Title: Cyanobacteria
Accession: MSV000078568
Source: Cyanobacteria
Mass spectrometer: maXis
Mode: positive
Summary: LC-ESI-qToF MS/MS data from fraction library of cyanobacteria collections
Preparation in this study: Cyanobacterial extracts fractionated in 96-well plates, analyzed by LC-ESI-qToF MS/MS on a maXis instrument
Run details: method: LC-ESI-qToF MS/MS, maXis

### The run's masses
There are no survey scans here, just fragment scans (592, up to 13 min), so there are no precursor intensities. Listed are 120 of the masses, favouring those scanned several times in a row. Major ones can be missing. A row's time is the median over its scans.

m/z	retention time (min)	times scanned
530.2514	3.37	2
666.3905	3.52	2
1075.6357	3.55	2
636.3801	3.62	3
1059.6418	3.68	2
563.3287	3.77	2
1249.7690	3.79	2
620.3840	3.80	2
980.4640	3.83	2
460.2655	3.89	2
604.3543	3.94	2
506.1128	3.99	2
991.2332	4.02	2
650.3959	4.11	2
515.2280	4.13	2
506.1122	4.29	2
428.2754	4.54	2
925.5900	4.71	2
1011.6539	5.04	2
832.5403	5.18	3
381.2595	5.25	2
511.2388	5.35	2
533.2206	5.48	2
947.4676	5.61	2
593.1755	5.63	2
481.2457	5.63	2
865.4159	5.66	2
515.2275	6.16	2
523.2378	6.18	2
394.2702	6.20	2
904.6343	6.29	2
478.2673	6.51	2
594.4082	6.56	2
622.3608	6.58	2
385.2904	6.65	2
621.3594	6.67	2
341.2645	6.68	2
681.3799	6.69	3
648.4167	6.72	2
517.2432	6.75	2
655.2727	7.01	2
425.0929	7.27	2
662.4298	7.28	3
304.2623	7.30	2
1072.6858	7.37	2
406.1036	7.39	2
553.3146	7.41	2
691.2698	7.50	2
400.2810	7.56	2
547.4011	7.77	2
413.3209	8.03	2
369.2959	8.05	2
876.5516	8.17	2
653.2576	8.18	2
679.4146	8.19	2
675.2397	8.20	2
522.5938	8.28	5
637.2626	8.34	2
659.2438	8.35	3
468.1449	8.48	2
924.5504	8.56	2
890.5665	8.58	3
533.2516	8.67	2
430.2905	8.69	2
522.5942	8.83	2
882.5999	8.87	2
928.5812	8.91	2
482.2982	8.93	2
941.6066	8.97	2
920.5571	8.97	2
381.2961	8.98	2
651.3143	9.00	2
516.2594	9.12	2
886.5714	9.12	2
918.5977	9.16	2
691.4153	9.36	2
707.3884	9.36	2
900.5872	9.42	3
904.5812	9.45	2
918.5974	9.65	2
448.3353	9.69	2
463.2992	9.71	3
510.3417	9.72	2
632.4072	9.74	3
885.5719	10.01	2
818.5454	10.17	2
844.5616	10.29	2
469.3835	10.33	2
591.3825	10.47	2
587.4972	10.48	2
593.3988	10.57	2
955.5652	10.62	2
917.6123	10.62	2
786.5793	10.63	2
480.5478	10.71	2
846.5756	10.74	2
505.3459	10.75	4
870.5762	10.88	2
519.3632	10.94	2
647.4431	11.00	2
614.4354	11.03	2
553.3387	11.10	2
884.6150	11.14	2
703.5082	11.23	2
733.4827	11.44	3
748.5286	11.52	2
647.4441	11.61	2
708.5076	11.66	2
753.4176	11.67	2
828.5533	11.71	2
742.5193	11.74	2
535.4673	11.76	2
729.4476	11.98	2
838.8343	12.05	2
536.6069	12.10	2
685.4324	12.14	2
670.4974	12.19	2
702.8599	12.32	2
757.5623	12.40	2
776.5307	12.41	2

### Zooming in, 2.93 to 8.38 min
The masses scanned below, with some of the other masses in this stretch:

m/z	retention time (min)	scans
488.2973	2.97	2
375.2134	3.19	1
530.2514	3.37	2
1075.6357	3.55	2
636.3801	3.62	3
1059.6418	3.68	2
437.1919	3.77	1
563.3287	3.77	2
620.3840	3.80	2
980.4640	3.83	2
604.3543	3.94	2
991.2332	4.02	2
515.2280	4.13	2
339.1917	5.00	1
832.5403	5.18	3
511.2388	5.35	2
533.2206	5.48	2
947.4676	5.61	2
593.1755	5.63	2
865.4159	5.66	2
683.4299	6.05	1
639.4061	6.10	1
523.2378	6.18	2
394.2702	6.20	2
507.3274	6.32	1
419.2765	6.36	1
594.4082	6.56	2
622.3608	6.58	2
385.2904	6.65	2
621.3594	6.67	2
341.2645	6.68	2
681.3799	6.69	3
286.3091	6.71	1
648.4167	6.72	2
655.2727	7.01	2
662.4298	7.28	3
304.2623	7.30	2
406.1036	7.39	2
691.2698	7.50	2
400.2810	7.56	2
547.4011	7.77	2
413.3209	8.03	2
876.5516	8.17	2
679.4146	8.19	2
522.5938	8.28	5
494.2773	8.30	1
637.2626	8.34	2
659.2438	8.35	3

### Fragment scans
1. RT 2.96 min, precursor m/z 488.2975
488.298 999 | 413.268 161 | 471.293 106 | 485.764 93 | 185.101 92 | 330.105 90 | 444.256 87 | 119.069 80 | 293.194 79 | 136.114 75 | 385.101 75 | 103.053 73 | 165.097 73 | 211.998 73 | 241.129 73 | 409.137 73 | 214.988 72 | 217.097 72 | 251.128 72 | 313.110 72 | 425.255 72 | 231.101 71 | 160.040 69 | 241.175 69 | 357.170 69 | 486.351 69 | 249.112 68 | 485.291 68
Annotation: [M+Na]+ of C26H43NO6; a weak lead is glycocholic acid, CC(CCC(=O)NCC(=O)O)C1CCC2C3C(O)CC4CC(O)CCC4(C)C3CC(O)C12C or something close to it. This scan alone may not settle the call.
Peak formulas, by exact mass:
- 119.069 C5H11O3+
- 160.040 C9H6NO2+
- 241.175 C12H26NaO3+
- 293.194 C14H29O6+
- 357.170 C19H26NaO5+
- 488.298 C26H43NNaO6+ precursor

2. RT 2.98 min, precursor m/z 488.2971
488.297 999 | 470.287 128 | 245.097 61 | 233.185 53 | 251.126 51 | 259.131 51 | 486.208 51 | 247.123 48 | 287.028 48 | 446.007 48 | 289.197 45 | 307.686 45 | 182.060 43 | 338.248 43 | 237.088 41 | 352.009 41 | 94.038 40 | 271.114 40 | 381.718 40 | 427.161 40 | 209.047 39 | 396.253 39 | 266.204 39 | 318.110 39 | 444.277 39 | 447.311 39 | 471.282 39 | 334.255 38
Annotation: Tentative composition C26H43NNaO6+. This scan alone may not settle the call.

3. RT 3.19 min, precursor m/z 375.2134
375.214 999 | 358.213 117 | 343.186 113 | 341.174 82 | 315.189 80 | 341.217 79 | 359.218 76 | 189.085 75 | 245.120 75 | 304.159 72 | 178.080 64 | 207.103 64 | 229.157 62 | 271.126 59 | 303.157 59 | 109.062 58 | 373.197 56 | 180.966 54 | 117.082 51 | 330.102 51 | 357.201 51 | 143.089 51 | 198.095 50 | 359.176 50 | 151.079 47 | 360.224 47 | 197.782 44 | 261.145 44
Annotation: Tentative composition C20H32NaO5+.

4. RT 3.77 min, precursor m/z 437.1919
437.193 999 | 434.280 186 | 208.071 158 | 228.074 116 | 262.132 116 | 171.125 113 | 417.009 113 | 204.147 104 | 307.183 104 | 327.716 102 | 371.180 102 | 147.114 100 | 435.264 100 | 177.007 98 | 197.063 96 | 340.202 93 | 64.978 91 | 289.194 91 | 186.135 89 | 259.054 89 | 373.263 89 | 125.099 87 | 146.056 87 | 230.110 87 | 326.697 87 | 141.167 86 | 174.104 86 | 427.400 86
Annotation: Tentative composition C24H30NaO6+. Another ion of the same compound would help confirm this.

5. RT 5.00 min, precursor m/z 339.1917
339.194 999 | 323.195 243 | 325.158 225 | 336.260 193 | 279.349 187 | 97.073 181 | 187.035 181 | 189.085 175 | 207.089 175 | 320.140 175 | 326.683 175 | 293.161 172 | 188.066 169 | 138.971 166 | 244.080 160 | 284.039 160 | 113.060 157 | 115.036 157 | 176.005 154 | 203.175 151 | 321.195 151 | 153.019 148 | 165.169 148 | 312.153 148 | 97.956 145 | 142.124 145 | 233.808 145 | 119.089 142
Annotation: Tentative composition C20H28NaO3+. Another ion of the same compound would help confirm this. Some main peaks are unassigned, so the spectrum may be mixed.

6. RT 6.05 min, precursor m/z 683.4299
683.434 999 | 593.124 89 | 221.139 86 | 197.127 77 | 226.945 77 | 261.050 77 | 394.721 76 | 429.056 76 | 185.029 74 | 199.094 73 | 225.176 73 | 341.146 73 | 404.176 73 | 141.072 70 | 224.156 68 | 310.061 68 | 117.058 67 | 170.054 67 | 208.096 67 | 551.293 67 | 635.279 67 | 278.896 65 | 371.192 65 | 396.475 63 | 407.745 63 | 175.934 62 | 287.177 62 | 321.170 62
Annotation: Tentative composition C35H64NaO11+. Another ion of the same compound would help confirm this.

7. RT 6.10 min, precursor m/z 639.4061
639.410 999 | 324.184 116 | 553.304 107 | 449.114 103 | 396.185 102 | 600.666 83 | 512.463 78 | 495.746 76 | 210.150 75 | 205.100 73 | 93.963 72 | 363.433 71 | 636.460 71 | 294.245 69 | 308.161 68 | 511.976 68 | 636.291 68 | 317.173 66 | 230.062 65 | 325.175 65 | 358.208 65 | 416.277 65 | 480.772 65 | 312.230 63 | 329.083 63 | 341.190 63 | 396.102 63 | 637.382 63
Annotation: Tentative composition C33H60NaO10+. Another ion of the same compound would help confirm this.

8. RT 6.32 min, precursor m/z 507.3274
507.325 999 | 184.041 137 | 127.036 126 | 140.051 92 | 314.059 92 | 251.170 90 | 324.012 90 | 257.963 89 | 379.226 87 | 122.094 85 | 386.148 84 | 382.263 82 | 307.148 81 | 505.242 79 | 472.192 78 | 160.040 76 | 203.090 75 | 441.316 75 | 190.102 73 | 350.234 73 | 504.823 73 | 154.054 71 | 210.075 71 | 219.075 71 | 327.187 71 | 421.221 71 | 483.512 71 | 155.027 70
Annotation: Tentative composition C29H47O7+. This scan alone may not settle the call.

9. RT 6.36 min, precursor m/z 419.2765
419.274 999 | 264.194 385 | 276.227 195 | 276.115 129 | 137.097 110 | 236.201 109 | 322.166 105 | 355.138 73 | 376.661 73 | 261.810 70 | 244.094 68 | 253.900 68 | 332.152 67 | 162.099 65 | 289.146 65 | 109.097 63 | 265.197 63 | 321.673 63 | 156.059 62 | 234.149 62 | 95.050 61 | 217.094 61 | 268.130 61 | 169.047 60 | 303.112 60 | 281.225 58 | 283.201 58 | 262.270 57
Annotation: Tentative composition C23H40NaO5+. Another ion of the same compound would help confirm this.

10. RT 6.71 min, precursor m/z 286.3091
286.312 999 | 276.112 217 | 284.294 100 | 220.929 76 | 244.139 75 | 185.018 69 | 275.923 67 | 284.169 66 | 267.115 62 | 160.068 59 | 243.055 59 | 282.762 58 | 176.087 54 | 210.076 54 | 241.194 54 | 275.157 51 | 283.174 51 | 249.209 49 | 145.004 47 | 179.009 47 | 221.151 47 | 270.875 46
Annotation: Tentative composition C18H40NO+. This scan alone may not settle the call.

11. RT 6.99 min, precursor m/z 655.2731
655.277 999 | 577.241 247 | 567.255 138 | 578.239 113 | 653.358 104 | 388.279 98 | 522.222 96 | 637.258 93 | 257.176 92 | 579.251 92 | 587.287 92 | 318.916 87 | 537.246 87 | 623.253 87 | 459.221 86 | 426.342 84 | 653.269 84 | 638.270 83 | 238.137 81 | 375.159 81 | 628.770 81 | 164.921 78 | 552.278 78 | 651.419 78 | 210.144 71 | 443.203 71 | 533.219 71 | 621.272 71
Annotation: Tentative composition C33H44NaO12+.
Peak formulas, by exact mass:
- 257.176 C14H25O4+
- 579.251 C31H40NaO9+ (C2H4O3 lost)
- 623.253 C32H40NaO11+ (CH4O lost)
- 637.258 C33H42NaO11+ (H2O lost)
- 655.277 C33H44NaO12+ precursor

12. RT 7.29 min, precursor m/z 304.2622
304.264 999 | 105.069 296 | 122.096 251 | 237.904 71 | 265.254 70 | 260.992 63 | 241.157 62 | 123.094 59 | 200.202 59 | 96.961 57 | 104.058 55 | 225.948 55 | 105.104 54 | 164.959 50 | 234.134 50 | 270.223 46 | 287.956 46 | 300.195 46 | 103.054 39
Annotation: [M+H]+ of C20H33NO; a weak lead is Phenylethylamide 303.3, CCCCCCCCCCCC(=O)NCCc1ccccc1 or something close to it.
Structure candidates for C20H33NO [M+H]+, most likely first:
- 0.44 Phenylethylamide 303.3, CCCCCCCCCCCC(=O)NCCc1ccccc1
- 0.03 N-[(4-methylphenyl)methyl]dodecanamide, CCCCCCCCCCCC(=O)NCc1ccc(C)cc1
- 0.53 something else
Peak formulas, by exact mass:
- 103.054 C8H7+
- 105.069 C8H9+
- 122.096 C8H12N+
- 200.202 C12H26NO+
- 265.254 C18H33O+ (C2HN lost)
- 270.223 C19H28N+
- 304.264 C20H34NO+ precursor

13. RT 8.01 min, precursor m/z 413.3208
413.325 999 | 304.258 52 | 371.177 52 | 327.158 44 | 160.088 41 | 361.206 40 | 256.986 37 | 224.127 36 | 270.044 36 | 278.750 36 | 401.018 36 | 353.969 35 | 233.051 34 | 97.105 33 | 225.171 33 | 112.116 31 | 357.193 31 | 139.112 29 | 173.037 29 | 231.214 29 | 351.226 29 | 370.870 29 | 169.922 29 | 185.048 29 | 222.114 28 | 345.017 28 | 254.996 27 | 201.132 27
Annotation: Tentative composition C22H46NaO5+. Another ion of the same compound would help confirm this.

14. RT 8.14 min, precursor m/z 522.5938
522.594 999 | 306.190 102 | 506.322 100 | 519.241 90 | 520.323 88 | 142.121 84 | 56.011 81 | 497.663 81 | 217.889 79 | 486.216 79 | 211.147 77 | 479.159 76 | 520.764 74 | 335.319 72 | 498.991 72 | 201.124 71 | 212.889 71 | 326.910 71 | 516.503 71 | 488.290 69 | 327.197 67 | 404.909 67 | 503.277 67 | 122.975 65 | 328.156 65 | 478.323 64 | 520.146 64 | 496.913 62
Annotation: Tentative composition C36H76N+. This scan alone may not settle the call.

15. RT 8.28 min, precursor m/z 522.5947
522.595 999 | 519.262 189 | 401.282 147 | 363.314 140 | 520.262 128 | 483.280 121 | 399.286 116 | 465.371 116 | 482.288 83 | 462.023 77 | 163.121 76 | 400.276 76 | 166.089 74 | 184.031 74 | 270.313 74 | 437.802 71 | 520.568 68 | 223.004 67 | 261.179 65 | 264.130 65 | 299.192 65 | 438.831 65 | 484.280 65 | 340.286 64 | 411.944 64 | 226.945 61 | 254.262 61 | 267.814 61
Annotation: Tentative composition C36H76N+. This scan alone may not settle the call.

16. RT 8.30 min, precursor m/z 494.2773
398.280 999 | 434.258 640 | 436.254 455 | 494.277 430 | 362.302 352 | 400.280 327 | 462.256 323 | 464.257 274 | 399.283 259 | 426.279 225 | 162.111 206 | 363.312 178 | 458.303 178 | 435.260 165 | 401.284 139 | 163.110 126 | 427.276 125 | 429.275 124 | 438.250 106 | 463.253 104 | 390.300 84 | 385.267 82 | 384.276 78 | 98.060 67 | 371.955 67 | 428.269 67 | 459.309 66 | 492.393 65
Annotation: [M+H]+ of C25H45Cl2NO4; a weak lead is Columbamide F, COCC(COC(C)=O)N(C)C(=O)CCC=CCCCCC(Cl)CCCCCCCCCl or something close to it. Likely class: Fatty Acyls.
Structure candidates for C25H45Cl2NO4 [M+H]+, most likely first:
- 0.40 Columbamide F, COCC(COC(C)=O)N(C)C(=O)CCC=CCCCCC(Cl)CCCCCCCCCl
- 0.60 something else
Peak formulas, by exact mass:
- 98.060 C5H8NO+
- 162.111 C7H16NO3+
- 163.110 C11H15O+
- 362.302 C23H40NO2+
- 398.280 C23H41ClNO2+ (C2H5ClO2 lost)
- 426.279 C24H41ClNO3+
- 427.276 C22H45Cl2O3+ (C3HNO lost)
- 428.269 C21H44Cl2NO3+ (C4H2O lost)
- 429.275 C24H42ClO4+ (CH4ClN lost)
- 434.258 C23H42Cl2NO2+ (C2H4O2 lost)
- 438.250 C22H42Cl2NO3+ (C3H4O lost)
- 458.303 C25H45ClNO4+ (HCl lost)
- 462.256 C24H42Cl2NO3+ (CH4O lost)
- 494.277 C25H46Cl2NO4+ precursor

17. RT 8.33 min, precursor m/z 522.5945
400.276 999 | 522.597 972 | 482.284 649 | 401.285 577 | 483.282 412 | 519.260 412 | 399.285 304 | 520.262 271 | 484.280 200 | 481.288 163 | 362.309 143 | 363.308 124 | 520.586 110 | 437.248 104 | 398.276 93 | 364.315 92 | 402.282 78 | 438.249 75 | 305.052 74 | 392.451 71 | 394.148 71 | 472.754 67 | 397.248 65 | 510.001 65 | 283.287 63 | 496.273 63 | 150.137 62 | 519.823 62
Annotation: Tentative composition C36H76N+. This scan alone may not settle the call. Some main peaks are unassigned, so the spectrum may be mixed.

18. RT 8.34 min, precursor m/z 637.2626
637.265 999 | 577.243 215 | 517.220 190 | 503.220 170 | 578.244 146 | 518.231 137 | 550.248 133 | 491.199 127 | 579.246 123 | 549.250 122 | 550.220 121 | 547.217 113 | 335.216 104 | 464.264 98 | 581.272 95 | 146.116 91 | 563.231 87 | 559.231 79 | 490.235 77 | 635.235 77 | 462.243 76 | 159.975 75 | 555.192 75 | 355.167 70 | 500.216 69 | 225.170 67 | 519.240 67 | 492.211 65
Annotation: Tentative composition C33H42NaO11+.
Peak formulas, by exact mass:
- 335.216 C18H32NaO4+
- 491.199 C27H32NaO7+
- 637.265 C33H42NaO11+ precursor

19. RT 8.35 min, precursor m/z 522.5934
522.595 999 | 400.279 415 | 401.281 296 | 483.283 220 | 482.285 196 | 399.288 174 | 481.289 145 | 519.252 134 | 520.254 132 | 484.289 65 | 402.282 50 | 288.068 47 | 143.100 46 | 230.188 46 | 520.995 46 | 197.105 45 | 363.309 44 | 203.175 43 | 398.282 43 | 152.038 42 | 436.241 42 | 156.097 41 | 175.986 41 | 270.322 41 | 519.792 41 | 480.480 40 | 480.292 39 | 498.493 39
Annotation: Tentative composition C36H76N+. This scan alone may not settle the call. Some main peaks are unassigned, so the spectrum may be mixed.

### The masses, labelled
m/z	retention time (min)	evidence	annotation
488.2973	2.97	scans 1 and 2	tentatively glycocholic acid or an isomer, C26H43NO6 [M+Na]+
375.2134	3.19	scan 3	tentatively C20H32NaO5+
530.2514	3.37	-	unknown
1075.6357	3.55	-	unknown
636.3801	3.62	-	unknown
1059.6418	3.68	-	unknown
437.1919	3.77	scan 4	tentatively C24H30NaO6+
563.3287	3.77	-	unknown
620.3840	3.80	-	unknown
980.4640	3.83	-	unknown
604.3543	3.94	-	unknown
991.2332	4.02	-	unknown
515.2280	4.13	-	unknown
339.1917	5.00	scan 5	tentatively C20H28NaO3+ (the spectrum may be mixed)
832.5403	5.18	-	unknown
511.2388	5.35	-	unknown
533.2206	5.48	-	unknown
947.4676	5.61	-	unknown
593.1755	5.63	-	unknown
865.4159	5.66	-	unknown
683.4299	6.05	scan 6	tentatively C35H64NaO11+, in a PEG-type series, so probably a contaminant
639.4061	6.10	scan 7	tentatively C33H60NaO10+, in a PEG-type series, so probably a contaminant
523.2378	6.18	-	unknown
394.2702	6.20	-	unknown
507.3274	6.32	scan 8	tentatively C29H47O7+
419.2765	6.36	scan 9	tentatively C23H40NaO5+
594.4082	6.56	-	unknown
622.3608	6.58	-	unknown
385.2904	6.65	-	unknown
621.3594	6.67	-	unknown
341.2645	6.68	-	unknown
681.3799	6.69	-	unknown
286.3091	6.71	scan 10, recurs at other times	tentatively C18H40NO+ (perhaps background, or a peak's tail)
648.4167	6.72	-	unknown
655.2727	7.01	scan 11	tentatively C33H44NaO12+
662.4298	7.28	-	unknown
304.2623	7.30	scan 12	tentatively Phenylethylamide 303.3 or an isomer, C20H33NO [M+H]+
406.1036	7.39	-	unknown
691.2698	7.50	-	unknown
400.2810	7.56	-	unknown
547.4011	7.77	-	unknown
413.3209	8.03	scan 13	tentatively C22H46NaO5+
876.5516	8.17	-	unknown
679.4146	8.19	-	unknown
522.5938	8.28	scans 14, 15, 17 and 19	tentatively C36H76N+
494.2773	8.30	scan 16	tentatively Columbamide F or an isomer, C25H45Cl2NO4 [M+H]+
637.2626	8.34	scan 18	tentatively C33H42NaO11+
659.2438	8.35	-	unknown